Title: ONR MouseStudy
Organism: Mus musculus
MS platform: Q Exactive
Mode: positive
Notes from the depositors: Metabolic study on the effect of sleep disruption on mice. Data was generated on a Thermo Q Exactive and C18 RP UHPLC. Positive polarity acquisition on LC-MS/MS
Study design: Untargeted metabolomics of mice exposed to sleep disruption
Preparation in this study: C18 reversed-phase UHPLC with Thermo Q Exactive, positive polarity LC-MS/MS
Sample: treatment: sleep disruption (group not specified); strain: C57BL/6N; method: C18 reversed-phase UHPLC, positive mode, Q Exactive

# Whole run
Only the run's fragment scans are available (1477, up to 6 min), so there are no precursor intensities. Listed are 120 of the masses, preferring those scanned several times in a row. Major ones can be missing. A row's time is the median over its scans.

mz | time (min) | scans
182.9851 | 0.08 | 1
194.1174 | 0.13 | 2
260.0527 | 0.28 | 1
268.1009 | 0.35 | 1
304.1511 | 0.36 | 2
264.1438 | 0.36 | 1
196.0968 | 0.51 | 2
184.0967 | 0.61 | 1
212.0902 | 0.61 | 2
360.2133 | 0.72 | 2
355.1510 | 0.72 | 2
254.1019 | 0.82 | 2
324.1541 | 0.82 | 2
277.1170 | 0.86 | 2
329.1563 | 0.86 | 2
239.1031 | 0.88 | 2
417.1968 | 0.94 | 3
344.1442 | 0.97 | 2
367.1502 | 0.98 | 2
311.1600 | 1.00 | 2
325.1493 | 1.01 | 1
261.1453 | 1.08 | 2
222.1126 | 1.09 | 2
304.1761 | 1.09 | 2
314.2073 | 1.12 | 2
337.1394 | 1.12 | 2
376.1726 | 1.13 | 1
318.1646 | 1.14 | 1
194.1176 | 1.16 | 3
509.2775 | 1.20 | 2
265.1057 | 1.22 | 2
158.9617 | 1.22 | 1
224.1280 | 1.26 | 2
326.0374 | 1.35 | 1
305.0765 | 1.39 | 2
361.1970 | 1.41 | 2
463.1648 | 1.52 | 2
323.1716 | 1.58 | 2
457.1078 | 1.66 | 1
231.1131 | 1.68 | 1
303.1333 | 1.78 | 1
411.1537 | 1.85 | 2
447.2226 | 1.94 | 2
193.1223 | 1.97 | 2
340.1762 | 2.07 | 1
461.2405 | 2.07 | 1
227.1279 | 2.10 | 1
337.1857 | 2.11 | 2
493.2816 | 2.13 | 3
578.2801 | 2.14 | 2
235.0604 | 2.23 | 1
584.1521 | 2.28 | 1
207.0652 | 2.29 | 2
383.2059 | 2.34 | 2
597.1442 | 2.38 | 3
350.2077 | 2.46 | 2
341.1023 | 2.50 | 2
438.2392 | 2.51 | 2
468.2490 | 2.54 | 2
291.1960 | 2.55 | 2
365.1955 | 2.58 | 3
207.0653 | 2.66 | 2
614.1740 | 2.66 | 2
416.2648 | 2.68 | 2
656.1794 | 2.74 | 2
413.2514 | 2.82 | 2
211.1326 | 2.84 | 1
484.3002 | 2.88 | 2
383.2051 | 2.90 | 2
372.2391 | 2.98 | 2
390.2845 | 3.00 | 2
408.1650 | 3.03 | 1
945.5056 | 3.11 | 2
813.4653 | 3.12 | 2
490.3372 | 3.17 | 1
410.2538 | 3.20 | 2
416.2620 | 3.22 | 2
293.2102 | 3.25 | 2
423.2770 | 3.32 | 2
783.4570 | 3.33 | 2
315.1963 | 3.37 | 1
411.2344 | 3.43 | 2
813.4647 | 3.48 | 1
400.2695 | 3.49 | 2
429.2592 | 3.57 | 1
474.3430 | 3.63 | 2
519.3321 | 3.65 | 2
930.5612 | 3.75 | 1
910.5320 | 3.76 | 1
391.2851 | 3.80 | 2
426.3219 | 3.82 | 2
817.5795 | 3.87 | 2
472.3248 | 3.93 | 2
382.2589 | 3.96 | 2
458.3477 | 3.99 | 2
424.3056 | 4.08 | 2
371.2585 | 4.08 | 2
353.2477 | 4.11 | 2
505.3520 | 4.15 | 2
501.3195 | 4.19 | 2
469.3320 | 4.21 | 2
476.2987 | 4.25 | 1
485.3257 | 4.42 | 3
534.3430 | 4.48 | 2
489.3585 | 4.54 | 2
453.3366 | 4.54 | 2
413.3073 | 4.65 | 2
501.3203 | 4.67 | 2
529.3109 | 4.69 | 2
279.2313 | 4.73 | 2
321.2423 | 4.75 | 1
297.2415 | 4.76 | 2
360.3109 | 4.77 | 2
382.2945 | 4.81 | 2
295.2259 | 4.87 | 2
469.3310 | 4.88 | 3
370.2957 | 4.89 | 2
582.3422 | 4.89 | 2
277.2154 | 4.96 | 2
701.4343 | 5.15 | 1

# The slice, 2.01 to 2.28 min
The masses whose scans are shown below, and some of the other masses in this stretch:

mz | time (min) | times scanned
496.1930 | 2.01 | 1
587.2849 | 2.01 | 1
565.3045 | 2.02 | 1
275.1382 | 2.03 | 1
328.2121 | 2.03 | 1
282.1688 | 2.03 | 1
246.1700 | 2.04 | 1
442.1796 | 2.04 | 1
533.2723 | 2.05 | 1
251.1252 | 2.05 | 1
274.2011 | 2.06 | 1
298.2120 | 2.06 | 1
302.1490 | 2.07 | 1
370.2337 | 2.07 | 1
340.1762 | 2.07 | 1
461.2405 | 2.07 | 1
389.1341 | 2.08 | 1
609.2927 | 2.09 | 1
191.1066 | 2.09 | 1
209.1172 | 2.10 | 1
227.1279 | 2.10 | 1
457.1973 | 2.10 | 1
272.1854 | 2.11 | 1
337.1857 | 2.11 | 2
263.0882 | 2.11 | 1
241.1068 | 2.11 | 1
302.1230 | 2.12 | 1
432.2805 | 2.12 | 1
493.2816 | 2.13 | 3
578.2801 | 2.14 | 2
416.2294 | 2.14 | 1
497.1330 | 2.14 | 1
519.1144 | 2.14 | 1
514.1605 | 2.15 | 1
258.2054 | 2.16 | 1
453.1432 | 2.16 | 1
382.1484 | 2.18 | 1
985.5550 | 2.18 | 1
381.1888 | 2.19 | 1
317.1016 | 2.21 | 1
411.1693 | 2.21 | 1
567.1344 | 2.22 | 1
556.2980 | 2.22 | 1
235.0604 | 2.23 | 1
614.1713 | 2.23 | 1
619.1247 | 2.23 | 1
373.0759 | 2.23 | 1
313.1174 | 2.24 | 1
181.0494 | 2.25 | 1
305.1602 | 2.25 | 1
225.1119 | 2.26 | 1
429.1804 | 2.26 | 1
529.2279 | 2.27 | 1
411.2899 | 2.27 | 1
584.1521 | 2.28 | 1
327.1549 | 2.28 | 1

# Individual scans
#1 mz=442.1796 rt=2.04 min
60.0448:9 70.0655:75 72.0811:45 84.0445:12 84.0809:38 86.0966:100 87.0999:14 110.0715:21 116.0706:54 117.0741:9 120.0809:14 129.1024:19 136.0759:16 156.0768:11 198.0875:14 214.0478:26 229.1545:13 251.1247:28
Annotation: Small ions: 120.0809 C8H10N+, 116.0706 C5H10NO2+, 86.0966 C5H12N+, 84.0809 C5H10N+, 84.0445 C4H6NO+, 72.0811 C4H10N+, 70.0655 C4H8N+, 60.0448 C2H6NO+. Often a marker: 86.0966 (leucine or isoleucine immonium), 84.0809 (lysine or pipecolate immonium), 70.0655 (proline immonium); isomers are possible. Formula: undetermined. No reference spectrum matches.

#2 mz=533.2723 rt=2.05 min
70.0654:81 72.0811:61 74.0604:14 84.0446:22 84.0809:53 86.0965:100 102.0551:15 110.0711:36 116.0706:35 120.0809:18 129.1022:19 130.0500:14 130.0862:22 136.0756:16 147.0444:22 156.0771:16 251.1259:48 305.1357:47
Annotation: Tentative composition C25H37N6O7+. This ion alone may not settle the call. Confidence 0.52.
Annotated peaks: 251.1259: C10H15N6O2+ | 156.0771: C6H10N3O2+ | 147.0444: C9H7O2+ | 136.0756: C8H10NO+ | 130.0862: C6H12NO2+ | 130.0500: C5H8NO3+ | 129.1022: C6H13N2O+ | 120.0809: C8H10N+ | 116.0706: C5H10NO2+ | 110.0711: C5H8N3+ | 102.0551: C4H8NO2+ | 86.0965: C5H12N+ | 84.0809: C5H10N+ | 84.0446: C4H6NO+ | 74.0604: C3H8NO+ | 72.0811: C4H10N+ | 70.0654: C4H8N+

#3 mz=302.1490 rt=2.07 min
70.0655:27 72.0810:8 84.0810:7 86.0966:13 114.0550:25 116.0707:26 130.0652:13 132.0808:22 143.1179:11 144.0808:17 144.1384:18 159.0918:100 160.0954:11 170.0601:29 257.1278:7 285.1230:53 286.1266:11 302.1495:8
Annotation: trp-pro, NC(Cc1c[nH]c2ccccc12)C(=O)N1CCCC1C(=O)O or a close isomer (C16H19N3O3, [M+H]+). Confidence 0.91.
Annotated peaks: 302.1495: precursor | 285.1230: C16H17N2O3+ loss of NH3 | 257.1278: C15H17N2O2+ loss of CH3NO | 170.0601: C11H8NO+ loss of C5H12N2O2 | 159.0918: C10H11N2+ loss of C6H9NO3 | 144.0808: C10H10N+ loss of C6H10N2O3 | 143.1179: C7H15N2O+ loss of C9H5NO2 | 132.0808: C9H10N+ loss of C7H10N2O3 | 130.0652: C9H8N+ loss of C7H12N2O3 | 116.0707: C5H10NO2+ loss of C11H10N2O | 114.0550: C5H8NO2+ loss of C11H12N2O | 86.0966: C5H12N+ | 84.0810: C5H10N+ | 72.0810: C4H10N+ | 70.0655: C4H8N+

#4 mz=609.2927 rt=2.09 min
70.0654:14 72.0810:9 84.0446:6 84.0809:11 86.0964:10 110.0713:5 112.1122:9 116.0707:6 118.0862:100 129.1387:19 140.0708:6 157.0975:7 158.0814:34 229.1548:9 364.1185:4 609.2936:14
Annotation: Small ions: 129.1387 C7H17N2+, 118.0862 C5H12NO2+, 116.0707 C5H10NO2+, 112.1122 C7H14N+, 86.0964 C5H12N+, 84.0809 C5H10N+, 84.0446 C4H6NO+, 72.0810 C4H10N+, 70.0654 C4H8N+. Formula: undetermined. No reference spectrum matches.

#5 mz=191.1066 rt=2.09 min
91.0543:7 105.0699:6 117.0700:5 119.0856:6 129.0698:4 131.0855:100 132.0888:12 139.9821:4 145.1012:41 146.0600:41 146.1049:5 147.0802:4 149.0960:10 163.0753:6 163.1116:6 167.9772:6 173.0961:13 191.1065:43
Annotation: The ion is C12H15O2+. Possibly formed in the source. Confidence 1.00.
Annotated peaks: 191.1065: precursor | 173.0961: C12H13O+ loss of H2O | 163.1116: C11H15O+ loss of CO | 163.0753: C10H11O2+ loss of C2H4 | 149.0960: C10H13O+ loss of C2H2O | 147.0802: C10H11O+ loss of C2H4O | 145.1012: C11H13+ loss of CH2O2 | 131.0855: C10H11+ loss of C2H4O2 | 129.0698: C10H9+ loss of C2H6O2 | 119.0856: C9H11+ loss of C3H4O2 | 117.0700: C9H9+ loss of C3H6O2 | 105.0699: C8H9+ loss of C4H6O2 | 91.0543: C7H7+ loss of C5H8O2

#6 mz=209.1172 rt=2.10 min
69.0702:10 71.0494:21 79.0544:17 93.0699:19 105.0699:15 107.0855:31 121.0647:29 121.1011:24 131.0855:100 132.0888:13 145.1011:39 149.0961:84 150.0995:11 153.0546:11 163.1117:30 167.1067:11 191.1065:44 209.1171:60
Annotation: The ion is C12H17O3+. Confidence 1.00.
Annotated peaks: 209.1171: precursor | 191.1065: C12H15O2+ loss of H2O | 167.1067: C10H15O2+ loss of C2H2O | 163.1117: C11H15O+ loss of CH2O2 | 153.0546: C8H9O3+ loss of C4H8 | 149.0961: C10H13O+ loss of C2H4O2 | 145.1011: C11H13+ loss of CH2O2 + H2O | 131.0855: C10H11+ loss of C2H6O3 | 121.1011: C9H13+ loss of C3H4O3 | 121.0647: C8H9O+ loss of C4H8O2 | 107.0855: C8H11+ loss of C4H6O3 | 105.0699: C8H9+ loss of C4H8O3 | 93.0699: C7H9+ loss of C5H8O3 | 79.0544: C6H7+ loss of C6H10O3 | 71.0494: C4H7O+ loss of C8H10O2 | 69.0702: C5H9+ loss of C7H8O3

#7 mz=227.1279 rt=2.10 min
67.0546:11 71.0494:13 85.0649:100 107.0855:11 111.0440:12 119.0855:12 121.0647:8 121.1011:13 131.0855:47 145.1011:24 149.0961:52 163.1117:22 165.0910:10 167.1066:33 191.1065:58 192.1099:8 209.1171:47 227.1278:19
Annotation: C12H18O4, [M+H]+: 12-hydroxyjasmonic acid or an isomer (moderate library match). O=C(O)CC1CCC(=O)C1CC=CCCO.
Annotated peaks: 227.1278: precursor | 209.1171: C12H17O3+ loss of H2O | 191.1065: C12H15O2+ loss of 2 H2O | 167.1066: C10H15O2+ loss of C2H4O2 | 165.0910: C10H13O2+ loss of C2H6O2 | 163.1117: C11H15O+ loss of CH2O2 + H2O | 149.0961: C10H13O+ loss of C2H6O3 | 145.1011: C11H13+ | 131.0855: C10H11+ | 119.0855: C9H11+ loss of C3H8O4 | 111.0440: C6H7O2+ loss of C6H12O2 | 85.0649: C5H9O+ loss of C7H10O3 | 71.0494: C4H7O+ loss of C8H12O3 | 67.0546: C5H7+ loss of C7H12O4

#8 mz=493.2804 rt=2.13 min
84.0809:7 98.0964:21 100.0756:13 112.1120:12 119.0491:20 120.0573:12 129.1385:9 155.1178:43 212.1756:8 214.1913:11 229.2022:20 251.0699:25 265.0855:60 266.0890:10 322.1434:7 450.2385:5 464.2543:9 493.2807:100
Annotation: [M+H]+ of C28H36N4O4; a weak lead is O=C1C2c3cc(ccc3OC2c2ccc(O)cc2)C2CC(O)=NCCCN1CCCCNCCCN2 or something close to it. Confidence 0.52. Class: 2-arylbenzofuran flavonoids.
Annotated peaks: 493.2807: precursor | 464.2543: C27H34N3O4+ loss of CH3N | 450.2385: C26H32N3O4+ loss of C2H5N | 322.1434: C20H20NO3+ loss of C8H17N3O | 265.0855: C17H13O3+ | 251.0699: C16H11O3+ | 229.2022: C11H25N4O+ | 214.1913: C11H24N3O+ | 212.1756: C11H22N3O+ | 155.1178: C8H15N2O+ | 129.1385: C7H17N2+ | 120.0573: C8H8O+• | 119.0491: C8H7O+ | 112.1120: C7H14N+ | 100.0756: C5H10NO+ | 98.0964: C6H12N+ | 84.0809: C5H10N+
Structure candidates for C28H36N4O4 [M+H]+, most likely first: 35% O=C1C2c3cc(ccc3OC2c2ccc(O)cc2)C2CC(O)=NCCCN1CCCCNCCCN2 | 12% O=C1CC2NCCCNCCCCN(CCCN1)C(=O)C=Cc1ccc(O)c(c1)Oc1ccc2cc1 | 11% O=C1CC2NCCCNCCCCN(CCCN1)C(=O)C1c3c(cccc32)OC1c1ccc(O)cc1 | 6% O=C1CC2NCCCCNCCCN(CCCN1)C(=O)C1c3cc2ccc3OC1c1ccc(O)cc1 | 36% not listed

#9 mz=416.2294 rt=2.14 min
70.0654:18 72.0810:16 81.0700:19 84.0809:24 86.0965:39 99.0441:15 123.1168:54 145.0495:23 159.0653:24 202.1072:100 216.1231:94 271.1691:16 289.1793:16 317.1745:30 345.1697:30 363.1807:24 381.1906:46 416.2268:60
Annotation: Tentative composition C20H34NO8+. A better scan would help confirm this. Confidence 0.74.
Annotated peaks: 416.2268: precursor | 381.1906: C20H29O7+ loss of H2O + NH3 | 363.1807: C20H27O6+ loss of 2 H2O + NH3 | 345.1697: C20H25O5+ | 317.1745: C19H25O4+ | 289.1793: C18H25O3+ | 271.1691: C18H23O2+ | 216.1231: C10H18NO4+ | 202.1072: C9H16NO4+ | 159.0653: C7H11O4+ | 145.0495: C6H9O4+ | 123.1168: C9H15+ | 99.0441: C5H7O2+ | 81.0700: C6H9+

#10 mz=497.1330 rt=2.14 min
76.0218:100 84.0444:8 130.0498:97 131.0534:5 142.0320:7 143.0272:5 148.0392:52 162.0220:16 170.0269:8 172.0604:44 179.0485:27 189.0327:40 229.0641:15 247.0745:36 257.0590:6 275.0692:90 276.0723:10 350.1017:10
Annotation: C20H25N4O9S+; most likely C20H24N4O9S as [M+H]+. No structure assigned. Confidence 0.80.
Annotated peaks: 350.1017: C12H20N3O7S+ loss of C8H5NO2 | 172.0604: C7H10NO4+ | 170.0269: C7H8NO2S+ | 162.0220: C5H8NO3S+ | 148.0392: C8H6NO2+ | 143.0272: C5H7N2OS+ | 142.0320: C6H8NOS+ | 130.0498: C5H8NO3+ | 84.0444: C4H6NO+ | 76.0218: C2H6NS+

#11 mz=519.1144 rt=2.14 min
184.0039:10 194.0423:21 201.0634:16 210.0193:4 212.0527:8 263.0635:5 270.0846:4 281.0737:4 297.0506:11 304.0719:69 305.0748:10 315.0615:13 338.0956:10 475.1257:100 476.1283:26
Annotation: Appears at about the same time as scan 10, and together they fit one molecule, C20H24N4O9S, as [M+H]+ there and [M+Na]+ here. The ion is then C20H24N4NaO9S+.
Annotated peaks: 475.1257: C19H24N4NaO7S+ loss of CO2 | 270.0846: C12H13N3NaO3+ | 201.0634: C9H10N2NaO2+ | 194.0423: C7H9NNaO4+

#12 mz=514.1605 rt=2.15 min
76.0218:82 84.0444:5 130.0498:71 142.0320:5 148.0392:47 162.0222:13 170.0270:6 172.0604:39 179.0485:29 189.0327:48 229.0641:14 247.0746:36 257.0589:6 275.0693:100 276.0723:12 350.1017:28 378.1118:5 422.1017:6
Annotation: Elutes with scan 10, and together they fit one molecule, C20H24N4O9S, as [M+H]+ there and [M+NH4]+ here. The ion is then C20H28N5O9S+.
Annotated peaks: 422.1017: C18H20N3O7S+ loss of C2H8N2O2 | 378.1118: C17H20N3O5S+ loss of C3H8N2O4 | 350.1017: C12H20N3O7S+ loss of C8H8N2O2 | 172.0604: C7H10NO4+ | 170.0270: C7H8NO2S+ | 162.0222: C5H8NO3S+ | 148.0392: C8H6NO2+ | 142.0320: C6H8NOS+ | 130.0498: C5H8NO3+ | 84.0444: C4H6NO+ | 76.0218: C2H6NS+

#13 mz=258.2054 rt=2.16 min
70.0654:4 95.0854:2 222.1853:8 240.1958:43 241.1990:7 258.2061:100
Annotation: C14H28NO3+; most likely C14H27NO3 as [M+H]+. No structure assigned. Confidence 0.94.
Annotated peaks: 258.2061: precursor | 240.1958: C14H26NO2+ loss of H2O | 222.1853: C14H24NO+ loss of 2 H2O | 95.0854: C7H11+ loss of C7H17NO3 | 70.0654: C4H8N+ loss of C10H20O3
Structure candidates for C14H27NO3 [M+H]+, most likely first: 21% CC1NC(CCCCCCCC(=O)O)CCC1O | 79% not listed

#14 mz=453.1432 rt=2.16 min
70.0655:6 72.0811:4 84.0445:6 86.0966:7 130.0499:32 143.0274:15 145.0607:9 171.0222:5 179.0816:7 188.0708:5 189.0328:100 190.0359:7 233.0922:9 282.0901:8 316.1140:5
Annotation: C19H25N4O7S+; most likely C19H24N4O7S as [M+H]+. No structure assigned. Confidence 0.73.
Annotated peaks: 316.1140: C12H18N3O7+ loss of C7H7NS | 282.0901: C12H16N3O3S+ loss of C7H9NO4 | 233.0922: C12H13N2O3+ | 188.0708: C11H10NO2+ | 179.0816: C9H11N2O2+ | 145.0607: C5H9N2O3+ | 143.0274: C5H7N2OS+ | 130.0499: C5H8NO3+ | 86.0966: C5H12N+ | 84.0445: C4H6NO+ | 72.0811: C4H10N+ | 70.0655: C4H8N+
Structure candidates for C19H24N4O7S [M+H]+, most likely first: 18% CC(=O)NC(CCC(=O)NC(CSC=Nc1ccccc1)C(=O)NCC(=O)O)C(=O)O (in silico) | 82% not listed

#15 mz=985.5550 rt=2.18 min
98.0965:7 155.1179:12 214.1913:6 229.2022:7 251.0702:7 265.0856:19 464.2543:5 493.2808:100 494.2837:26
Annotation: Appears at about the same time as scan 8, and together they fit one molecule, C28H36N4O4, as [M+H]+ there and [2M+H]+ here. The ion is then C56H73N8O8+.
Annotated peaks: 251.0702: C16H11O3+ | 229.2022: C11H25N4O+ | 214.1913: C11H24N3O+ | 155.1179: C8H15N2O+ | 98.0965: C6H12N+

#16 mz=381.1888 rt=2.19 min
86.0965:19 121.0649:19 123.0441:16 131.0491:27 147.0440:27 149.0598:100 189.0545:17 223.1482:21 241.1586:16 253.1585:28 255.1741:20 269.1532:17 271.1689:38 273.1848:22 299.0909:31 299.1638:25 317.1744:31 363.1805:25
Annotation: Losses from the precursor: CH2O2 + H2O to 317.1744. Small ions: 86.0965 C5H12N+. Often a marker: 86.0965 (leucine or isoleucine immonium); isomers are possible. Formula: undetermined. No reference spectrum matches.

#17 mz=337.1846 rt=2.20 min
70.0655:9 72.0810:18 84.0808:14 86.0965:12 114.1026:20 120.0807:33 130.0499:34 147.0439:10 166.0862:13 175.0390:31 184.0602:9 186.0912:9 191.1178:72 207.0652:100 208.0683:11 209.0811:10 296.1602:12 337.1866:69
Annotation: [M+H]+ of C16H24N4O4; a weak lead is Sinapoylagmatine, COc1cc(C=CC(=O)NCCCCN=C(N)N)cc(OC)c1O or something close to it. A better scan would help confirm this. Confidence 0.52.
Annotated peaks: 337.1866: precursor | 296.1602: C14H22N3O4+ loss of C2H3N | 209.0811: C11H13O4+ loss of C5H12N4 | 207.0652: C11H11O4+ loss of C5H14N4 | 191.1178: C11H15N2O+ loss of C5H10N2O3 | 186.0912: C12H12NO+ loss of C4H13N3O3 | 184.0602: C8H10NO4+ loss of C8H15N3 | 175.0390: C10H7O3+ loss of C6H18N4O | 166.0862: C9H12NO2+ loss of C7H13N3O2 | 147.0439: C9H7O2+ loss of C7H18N4O2 | 130.0499: C5H8NO3+ | 120.0807: C8H10N+ | 114.1026: C5H12N3+ | 86.0965: C5H12N+ | 84.0808: C5H10N+ | 72.0810: C4H10N+ | 70.0655: C4H8N+
Structure candidates for C16H24N4O4 [M+H]+, most likely first: 18% Sinapoylagmatine, COc1cc(C=CC(=O)NCCCCN=C(N)N)cc(OC)c1O | 82% not listed

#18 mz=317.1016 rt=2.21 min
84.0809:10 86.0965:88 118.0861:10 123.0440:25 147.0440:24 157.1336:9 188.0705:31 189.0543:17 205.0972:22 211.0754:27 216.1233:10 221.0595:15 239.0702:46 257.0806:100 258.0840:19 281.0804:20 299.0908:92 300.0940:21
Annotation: Losses from the precursor: H2O to 299.0908, 2 H2O to 281.0804, C2H4O2 to 257.0806. Small ions: 118.0861 C5H12NO2+, 86.0965 C5H12N+, 84.0809 C5H10N+. Often a marker: 86.0965 (leucine or isoleucine immonium); isomers are possible. Formula: undetermined. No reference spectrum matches.

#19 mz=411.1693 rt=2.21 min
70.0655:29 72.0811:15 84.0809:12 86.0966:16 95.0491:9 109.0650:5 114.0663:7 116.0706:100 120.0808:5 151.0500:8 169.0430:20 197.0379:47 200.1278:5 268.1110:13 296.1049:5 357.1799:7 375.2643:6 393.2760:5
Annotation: Small ions: 120.0808 C8H10N+, 116.0706 C5H10NO2+, 86.0966 C5H12N+, 84.0809 C5H10N+, 72.0811 C4H10N+, 70.0655 C4H8N+. Often a marker: 86.0966 (leucine or isoleucine immonium), 70.0655 (proline immonium); isomers are possible. Formula: undetermined. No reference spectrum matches.

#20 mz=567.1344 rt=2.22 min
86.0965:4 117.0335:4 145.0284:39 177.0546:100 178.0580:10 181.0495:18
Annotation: Tentative composition C25H27O15+. Confidence 0.66.
Annotated peaks: 181.0495: C9H9O4+ | 177.0546: C10H9O3+ | 145.0284: C9H5O2+ | 117.0335: C8H5O+
Structure candidates for C25H26O15 [M+H]+, most likely first: 13% COc1cc(C=CC(=O)OC(C(=O)O)C(O)C(O)C(OC(=O)c2cc(OC)c(O)c(OC)c2)C(=O)O)ccc1O (in silico) | 87% not listed

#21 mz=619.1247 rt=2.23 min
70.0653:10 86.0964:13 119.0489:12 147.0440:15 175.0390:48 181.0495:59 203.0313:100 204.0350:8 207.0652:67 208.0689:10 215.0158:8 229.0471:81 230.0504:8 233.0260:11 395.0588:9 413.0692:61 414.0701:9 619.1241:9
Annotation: Small ions: 86.0964 C5H12N+, 70.0653 C4H8N+. Formula: undetermined. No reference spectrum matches.

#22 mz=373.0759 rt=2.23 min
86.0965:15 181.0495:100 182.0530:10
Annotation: Small ions: 86.0965 C5H12N+. Tentative formulas, best first: C12H19N2NaO8P+, score 0.31. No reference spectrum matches.

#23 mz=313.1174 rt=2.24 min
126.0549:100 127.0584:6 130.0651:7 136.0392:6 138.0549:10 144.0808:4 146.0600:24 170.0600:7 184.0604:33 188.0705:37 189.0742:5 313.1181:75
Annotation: Tentatively Calipyridone C, Cc1cc(O)cc(=O)n1C(Cc1c[nH]c2ccccc12)C(=O)O (C17H16N2O4, [M+H]+). Confidence 0.51.
Annotated peaks: 313.1181: precursor | 188.0705: C11H10NO2+ loss of C6H7NO2 | 184.0604: C8H10NO4+ loss of C9H7N | 170.0600: C11H8NO+ loss of C6H9NO3 | 146.0600: C9H8NO+ loss of C8H9NO3 | 144.0808: C10H10N+ loss of C7H7NO4 | 138.0549: C7H8NO2+ loss of C10H9NO2 | 136.0392: C7H6NO2+ loss of C10H11NO2 | 130.0651: C9H8N+ loss of C8H9NO4 | 126.0549: C6H8NO2+ loss of C11H9NO2
Structure candidates for C17H16N2O4 [M+H]+, most likely first: 51% Calipyridone C, Cc1cc(O)cc(=O)n1C(Cc1c[nH]c2ccccc12)C(=O)O | 3% 2-(2,6-dihydroxyanilino)-3-(1H-indol-3-yl)propanoic acid, O=C(O)C(Cc1c[nH]c2ccccc12)Nc1c(O)cccc1O | 46% not listed

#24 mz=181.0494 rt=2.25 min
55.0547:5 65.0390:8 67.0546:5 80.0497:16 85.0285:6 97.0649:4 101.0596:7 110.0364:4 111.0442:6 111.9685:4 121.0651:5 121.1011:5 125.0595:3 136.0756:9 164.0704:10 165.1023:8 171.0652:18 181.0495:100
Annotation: Small ions: 121.0651 C8H9O+, 85.0285 C4H5O2+, 67.0546 C5H7+, 65.0390 C5H5+, 55.0547 C4H7+. Formula: undetermined. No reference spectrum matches.

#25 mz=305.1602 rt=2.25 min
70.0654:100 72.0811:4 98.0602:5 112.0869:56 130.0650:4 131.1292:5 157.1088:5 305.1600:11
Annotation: Tentative composition C15H21N4O3+. Confidence 0.54.
Annotated peaks: 305.1600: precursor | 157.1088: C6H13N4O+ loss of C9H8O2 | 131.1292: C5H15N4+ loss of C10H6O3 | 130.0650: C9H8N+ loss of C6H13N3O3 | 112.0869: C5H10N3+ loss of C10H11NO3 | 98.0602: C5H8NO+ | 72.0811: C4H10N+ | 70.0654: C4H8N+
Structure candidates for C15H20N4O3 [M+H]+, most likely first: 13% COc1cc(C=CC(=O)NC2CCCN2C(=N)N)ccc1O (in silico) | 87% not listed

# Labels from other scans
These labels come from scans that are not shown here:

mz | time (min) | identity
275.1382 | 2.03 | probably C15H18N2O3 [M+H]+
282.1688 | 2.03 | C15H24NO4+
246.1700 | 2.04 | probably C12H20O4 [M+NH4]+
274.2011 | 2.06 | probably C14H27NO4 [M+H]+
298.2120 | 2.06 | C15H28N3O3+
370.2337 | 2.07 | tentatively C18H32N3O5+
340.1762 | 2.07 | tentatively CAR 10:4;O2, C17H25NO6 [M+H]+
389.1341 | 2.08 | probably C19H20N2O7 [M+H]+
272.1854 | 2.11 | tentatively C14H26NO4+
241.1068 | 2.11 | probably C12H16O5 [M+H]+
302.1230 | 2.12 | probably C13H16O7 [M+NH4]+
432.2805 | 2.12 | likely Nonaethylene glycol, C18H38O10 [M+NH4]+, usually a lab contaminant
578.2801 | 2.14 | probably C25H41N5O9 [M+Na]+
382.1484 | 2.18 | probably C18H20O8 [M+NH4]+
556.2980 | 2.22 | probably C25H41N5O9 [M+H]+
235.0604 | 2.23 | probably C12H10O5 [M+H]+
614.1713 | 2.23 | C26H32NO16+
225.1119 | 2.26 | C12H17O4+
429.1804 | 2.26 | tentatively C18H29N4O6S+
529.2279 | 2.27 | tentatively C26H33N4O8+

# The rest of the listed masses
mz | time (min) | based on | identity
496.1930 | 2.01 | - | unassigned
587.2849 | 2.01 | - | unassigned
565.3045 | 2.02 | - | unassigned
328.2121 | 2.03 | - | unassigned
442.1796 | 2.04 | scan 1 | unassigned
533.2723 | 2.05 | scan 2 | tentatively C25H37N6O7+
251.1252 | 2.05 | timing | probably [M+Na]+ of the molecule that gives 246.1700 (C12H20O4)
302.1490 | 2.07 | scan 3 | trp-pro or an isomer, C16H19N3O3 [M+H]+
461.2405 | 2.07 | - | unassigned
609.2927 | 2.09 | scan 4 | unassigned
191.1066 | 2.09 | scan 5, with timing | probably [M+H-2H2O]+ of the molecule that gives 227.1279 (tentatively 12-hydroxyjasmonic acid or an isomer)
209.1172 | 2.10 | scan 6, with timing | probably [M+H-H2O]+ of the molecule that gives 227.1279 (tentatively 12-hydroxyjasmonic acid or an isomer)
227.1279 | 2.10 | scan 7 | tentatively 12-hydroxyjasmonic acid or an isomer, C12H18O4 [M+H]+
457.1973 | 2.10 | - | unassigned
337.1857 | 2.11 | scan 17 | tentatively Sinapoylagmatine or an isomer, C16H24N4O4 [M+H]+
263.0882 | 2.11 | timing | probably [M+Na]+ of the molecule that gives 241.1068 (C12H16O5)
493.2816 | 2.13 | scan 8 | tentatively O=C1C2c3cc(ccc3OC2c2ccc(O)cc2)C2CC(O)=NCCCN1CCCCNCCCN2 or an isomer, C28H36N4O4 [M+H]+
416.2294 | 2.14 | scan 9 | tentatively C20H34NO8+
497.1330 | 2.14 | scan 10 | probably C20H24N4O9S [M+H]+
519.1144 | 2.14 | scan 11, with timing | probably [M+Na]+ of the molecule that gives 497.1330 (C20H24N4O9S)
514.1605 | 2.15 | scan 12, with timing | probably [M+NH4]+ of the molecule that gives 497.1330 (C20H24N4O9S)
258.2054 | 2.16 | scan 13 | probably C14H27NO3 [M+H]+
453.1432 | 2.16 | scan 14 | probably C19H24N4O7S [M+H]+
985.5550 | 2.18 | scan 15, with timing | probably [2M+H]+ of the molecule that gives 493.2816 (C28H36N4O4)
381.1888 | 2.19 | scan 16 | unassigned
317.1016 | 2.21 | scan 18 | unassigned
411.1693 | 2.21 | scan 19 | unassigned
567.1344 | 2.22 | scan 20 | tentatively C25H27O15+
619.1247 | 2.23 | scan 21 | unassigned
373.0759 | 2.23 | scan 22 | unassigned
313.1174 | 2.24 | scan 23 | tentatively Calipyridone C, C17H16N2O4 [M+H]+
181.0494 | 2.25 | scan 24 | unassigned
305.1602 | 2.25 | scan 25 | tentatively C15H21N4O3+
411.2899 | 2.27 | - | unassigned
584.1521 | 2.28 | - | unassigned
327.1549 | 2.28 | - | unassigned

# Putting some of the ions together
- At 2.04 min, 2 masses probably come from one molecule, C12H20O4: 246.1700 [M+NH4]+ and 251.1252 [M+Na]+.
- At 2.10 min, 3 masses probably come from one molecule, tentatively 12-hydroxyjasmonic acid or an isomer (C12H18O4): 227.1279 [M+H]+, 209.1172 [M+H-H2O]+ and 191.1066 [M+H-2H2O]+.
- At 2.11 min, 2 masses probably come from one molecule, C12H16O5: 241.1068 [M+H]+ and 263.0882 [M+Na]+.
- At 2.13 min, 2 masses probably come from one molecule, tentatively O=C1C2c3cc(ccc3OC2c2ccc(O)cc2)C2CC(O)=NCCCN1CCCCNCCCN2 or an isomer (C28H36N4O4): 493.2816 [M+H]+ and 985.5550 [2M+H]+.
- At 2.14 min, 3 masses probably come from one molecule, C20H24N4O9S: 497.1330 [M+H]+, 519.1144 [M+Na]+ and 514.1605 [M+NH4]+.